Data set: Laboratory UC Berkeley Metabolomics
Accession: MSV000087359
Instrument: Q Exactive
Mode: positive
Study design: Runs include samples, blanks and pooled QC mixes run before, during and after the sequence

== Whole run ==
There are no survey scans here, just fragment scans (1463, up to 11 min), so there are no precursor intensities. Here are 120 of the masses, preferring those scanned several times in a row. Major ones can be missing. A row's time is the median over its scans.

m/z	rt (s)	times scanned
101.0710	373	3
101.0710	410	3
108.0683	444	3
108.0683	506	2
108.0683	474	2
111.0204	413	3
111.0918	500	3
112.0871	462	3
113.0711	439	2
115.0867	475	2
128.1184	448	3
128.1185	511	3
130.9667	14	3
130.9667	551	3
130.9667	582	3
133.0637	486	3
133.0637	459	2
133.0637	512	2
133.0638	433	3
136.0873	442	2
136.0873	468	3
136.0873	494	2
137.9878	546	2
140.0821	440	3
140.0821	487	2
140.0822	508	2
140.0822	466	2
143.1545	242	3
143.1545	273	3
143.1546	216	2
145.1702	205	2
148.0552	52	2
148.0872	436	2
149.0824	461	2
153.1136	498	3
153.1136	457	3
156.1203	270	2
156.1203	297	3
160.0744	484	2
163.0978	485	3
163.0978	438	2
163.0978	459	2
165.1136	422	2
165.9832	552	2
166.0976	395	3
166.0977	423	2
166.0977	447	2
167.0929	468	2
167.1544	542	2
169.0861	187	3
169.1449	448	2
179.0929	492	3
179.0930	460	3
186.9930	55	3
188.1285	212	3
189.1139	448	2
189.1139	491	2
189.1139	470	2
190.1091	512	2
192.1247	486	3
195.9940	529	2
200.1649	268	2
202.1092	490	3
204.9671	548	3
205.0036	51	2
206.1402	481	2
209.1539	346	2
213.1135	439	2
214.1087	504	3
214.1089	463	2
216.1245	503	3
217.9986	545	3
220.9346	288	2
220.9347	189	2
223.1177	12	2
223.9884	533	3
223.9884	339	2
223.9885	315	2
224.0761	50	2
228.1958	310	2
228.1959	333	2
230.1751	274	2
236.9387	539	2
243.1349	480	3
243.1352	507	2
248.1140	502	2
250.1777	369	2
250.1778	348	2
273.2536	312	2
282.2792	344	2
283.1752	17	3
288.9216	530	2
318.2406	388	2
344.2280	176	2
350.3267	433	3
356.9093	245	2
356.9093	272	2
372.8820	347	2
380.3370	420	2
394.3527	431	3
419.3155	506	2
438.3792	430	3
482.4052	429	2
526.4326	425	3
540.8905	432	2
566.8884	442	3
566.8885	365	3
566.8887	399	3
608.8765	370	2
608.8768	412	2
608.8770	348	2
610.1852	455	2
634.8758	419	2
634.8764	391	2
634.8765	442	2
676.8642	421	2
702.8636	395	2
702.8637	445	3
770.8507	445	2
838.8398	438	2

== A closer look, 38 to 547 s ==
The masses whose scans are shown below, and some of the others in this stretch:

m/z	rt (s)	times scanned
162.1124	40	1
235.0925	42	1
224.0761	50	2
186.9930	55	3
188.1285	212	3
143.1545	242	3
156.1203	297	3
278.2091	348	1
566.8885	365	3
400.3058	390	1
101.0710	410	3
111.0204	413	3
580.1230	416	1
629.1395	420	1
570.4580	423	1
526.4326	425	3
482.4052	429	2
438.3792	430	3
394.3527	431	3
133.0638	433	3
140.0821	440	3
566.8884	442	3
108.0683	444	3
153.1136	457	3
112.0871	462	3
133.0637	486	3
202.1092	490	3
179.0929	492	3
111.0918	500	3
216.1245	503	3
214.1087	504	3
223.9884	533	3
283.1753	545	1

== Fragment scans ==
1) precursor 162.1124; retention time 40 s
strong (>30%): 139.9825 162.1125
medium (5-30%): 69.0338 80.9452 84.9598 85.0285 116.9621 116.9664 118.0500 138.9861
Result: Ion formula probably C7H16NO3+. Much of the strong signal is not assigned to this ion.

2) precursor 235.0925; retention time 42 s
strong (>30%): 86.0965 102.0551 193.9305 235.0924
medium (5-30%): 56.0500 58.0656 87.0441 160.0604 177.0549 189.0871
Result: C8H15N2O6+; most likely C8H14N2O6 as [M+H]+. No structure assigned. Class: Carboxylic acids and derivatives.
Peak assignments:
  56.0500 C3H6N+
  58.0656 C3H8N+
  86.0965 C5H12N+
  87.0441 C4H7O2+
  102.0551 C4H8NO2+
  160.0604 C6H10NO4+
  189.0871 C7H13N2O4+
  235.0924 C8H15N2O6+ (precursor)
Possible structures for C8H14N2O6 [M+H]+ (probability):
  Ethylenediaminetriacetic acid, O=C(O)CNCCN(CC(=O)O)CC(=O)O (43%)
  something else (57%)

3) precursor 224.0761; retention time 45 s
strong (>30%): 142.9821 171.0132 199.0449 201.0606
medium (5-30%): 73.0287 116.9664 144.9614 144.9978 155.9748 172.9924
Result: Low-mass fragments fit 73.0287 C3H5O2+.

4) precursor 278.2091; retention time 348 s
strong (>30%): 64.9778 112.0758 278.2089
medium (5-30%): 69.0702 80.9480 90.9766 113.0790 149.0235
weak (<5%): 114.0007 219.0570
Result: The ion is C15H29NNaO2+. This ion alone may not settle the call.
Peak assignments:
  69.0702 C5H9+
  112.0758 C6H10NO+
  278.2089 C15H29NNaO2+ (precursor)

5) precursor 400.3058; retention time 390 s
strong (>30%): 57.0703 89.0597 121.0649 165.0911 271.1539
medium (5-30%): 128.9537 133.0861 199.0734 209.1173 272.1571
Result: C22H42NO5+; most likely C22H38O5 as [M+NH4]+. No structure assigned. Class: Benzene and substituted derivatives.
Peak assignments:
  57.0703 C4H9+
  121.0649 C8H9O+
  165.0911 C10H13O2+
  209.1173 C12H17O3+
  271.1539 C14H23O5+
Possible structures for C22H38O5 [M+NH4]+ (probability):
  Triton X-45(n=4), CC(C)(C)CC(C)(C)c1ccc(OCCOCCOCCOCCO)cc1 (47%)
  something else (53%)

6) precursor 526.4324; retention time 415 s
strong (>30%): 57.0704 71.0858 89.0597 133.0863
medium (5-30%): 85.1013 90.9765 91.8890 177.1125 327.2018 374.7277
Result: Tentatively CCCCCCCCCCCCCOCCOCCOCCOCCOCCOCCOCCO or a related isomer (C27H56O8, [M+NH4]+). Class: Organooxygen compounds.
Peak assignments:
  57.0704 C4H9+
  71.0858 C5H11+
  85.1013 C6H13+
  327.2018 C14H31O8+

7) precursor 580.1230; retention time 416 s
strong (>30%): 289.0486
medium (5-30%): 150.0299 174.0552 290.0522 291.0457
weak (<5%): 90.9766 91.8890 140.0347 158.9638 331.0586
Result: Likely O=C(CCNc1ccc(N=Nc2ccc([N+](=O)[O-])cc2)cc1Cl)OCC(=O)OCCN1C(=O)c2ccccc2C1=O (C27H22ClN5O8, [M+H]+).
Peak assignments:
  140.0347 C6H6NO3+
  150.0299 C6H4N3O2+ (piece *N=Nc1ccc([N+](=O)[O-])cc1)
Possible structures for C27H22ClN5O8 [M+H]+ (probability):
  O=C(CCNc1ccc(N=Nc2ccc([N+](=O)[O-])cc2)cc1Cl)OCC(=O)OCCN1C(=O)c2ccccc2C1=O (70%)
  something else (30%)

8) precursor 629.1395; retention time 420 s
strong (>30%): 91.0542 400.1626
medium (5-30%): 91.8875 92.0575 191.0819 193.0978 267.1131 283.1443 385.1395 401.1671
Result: C27H26ClN6O10+; most likely C27H25ClN6O10 as [M+H]+. No structure assigned. Class: Benzene and substituted derivatives.
Peak assignments:
  91.0542 C7H7+
  191.0819 C10H11N2O2+
  193.0978 C10H13N2O2+
  400.1626 C19H22N5O5+
Possible structures for C27H25ClN6O10 [M+H]+ (probability):
  COc1cc(N=Nc2c(Cl)cc([N+](=O)[O-])cc2[N+](=O)[O-])c(NC(C)=O)cc1NCCC(=O)OCC(=O)OCc1ccccc1 (38%)
  COc1cc(N=Nc2c(Cl)cc([N+](=O)[O-])cc2[N+](=O)[O-])c(NC(C)=O)cc1N(CCOCc1ccccc1)CC(=O)C(=O)O (6%)
  something else (56%)

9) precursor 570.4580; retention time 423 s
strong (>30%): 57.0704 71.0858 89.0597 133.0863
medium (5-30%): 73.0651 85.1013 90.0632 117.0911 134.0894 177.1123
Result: Tentatively CCCCCCCCCCCCCOCCOCCOCCOCCOCCOCCOCCOCCO or a related isomer (C29H60O9, [M+NH4]+). Class: Organooxygen compounds.
Peak assignments:
  57.0704 C4H9+
  71.0858 C5H11+
  73.0651 C4H9O+
  85.1013 C6H13+
  89.0597 C4H9O2+
  117.0911 C6H13O2+
  133.0863 C6H13O3+
  177.1123 C8H17O4+

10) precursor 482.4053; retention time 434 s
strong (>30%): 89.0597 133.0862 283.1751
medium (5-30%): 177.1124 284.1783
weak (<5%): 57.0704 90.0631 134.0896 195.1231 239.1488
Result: C25H56NO7+; most likely C25H52O7 as [M+NH4]+. No structure assigned. Class: Organooxygen compounds.
Peak assignments:
  283.1751 C12H27O7+
Possible structures for C25H52O7 [M+NH4]+ (probability):
  CCCCCCCCCCCCCOCCOCCOCCOCCOCCOCCO (28%)
  CCCCCCCCCCCC(C)OCCOCCOCCOCCOCCOCCO (in silico) (6%)
  something else (66%)

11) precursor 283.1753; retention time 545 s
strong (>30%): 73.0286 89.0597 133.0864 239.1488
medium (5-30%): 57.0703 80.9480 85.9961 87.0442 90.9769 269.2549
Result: Likely Hexaethylene glycol, OCCOCCOCCOCCOCCOCCO (C12H26O7, [M+H]+). Class: Organooxygen compounds.
Peak assignments:
  57.0703 C4H9+
  73.0286 C3H5O2+
  87.0442 C4H7O2+
  89.0597 C4H9O2+ (piece *CCOCCO)
  133.0864 C6H13O3+ (piece *CCOCCOCCO)
  239.1488 C10H23O6+
Possible structures for C12H26O7 [M+H]+ (probability):
  Hexaethylene glycol, OCCOCCOCCOCCOCCOCCO (85%)
  something else (15%)

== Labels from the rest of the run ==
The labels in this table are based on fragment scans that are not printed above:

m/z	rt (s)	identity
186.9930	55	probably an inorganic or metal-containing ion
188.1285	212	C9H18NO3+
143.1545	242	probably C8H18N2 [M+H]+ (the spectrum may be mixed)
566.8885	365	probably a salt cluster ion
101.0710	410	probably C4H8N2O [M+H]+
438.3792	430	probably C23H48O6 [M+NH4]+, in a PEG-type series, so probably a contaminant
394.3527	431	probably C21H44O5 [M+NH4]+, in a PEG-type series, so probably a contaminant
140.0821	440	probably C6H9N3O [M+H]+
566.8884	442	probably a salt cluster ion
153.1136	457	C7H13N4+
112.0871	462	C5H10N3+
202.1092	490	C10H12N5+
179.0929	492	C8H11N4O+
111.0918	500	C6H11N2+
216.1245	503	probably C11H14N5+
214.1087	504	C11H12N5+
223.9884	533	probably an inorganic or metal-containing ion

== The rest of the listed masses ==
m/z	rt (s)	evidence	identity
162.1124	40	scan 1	tentatively C7H16NO3+ (the spectrum may be mixed)
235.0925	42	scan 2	probably C8H14N2O6 [M+H]+
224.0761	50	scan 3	unknown
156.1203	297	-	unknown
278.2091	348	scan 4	probably C15H29NNaO2+
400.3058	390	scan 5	probably C22H38O5 [M+NH4]+
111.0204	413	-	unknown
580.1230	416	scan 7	likely O=C(CCNc1ccc(N=Nc2ccc([N+](=O)[O-])cc2)cc1Cl)OCC(=O)OCCN1C(=O)c2ccccc2C1=O, C27H22ClN5O8 [M+H]+
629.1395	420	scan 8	probably C27H25ClN6O10 [M+H]+
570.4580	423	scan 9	tentatively CCCCCCCCCCCCCOCCOCCOCCOCCOCCOCCOCCOCCO or an isomer, C29H60O9 [M+NH4]+, usually a lab contaminant
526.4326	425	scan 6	tentatively CCCCCCCCCCCCCOCCOCCOCCOCCOCCOCCOCCO or an isomer, C27H56O8 [M+NH4]+, usually a lab contaminant
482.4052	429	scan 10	probably C25H52O7 [M+NH4]+, in a PEG-type series, so probably a contaminant
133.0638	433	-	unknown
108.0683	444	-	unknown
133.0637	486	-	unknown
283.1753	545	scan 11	likely Hexaethylene glycol, C12H26O7 [M+H]+, usually a lab contaminant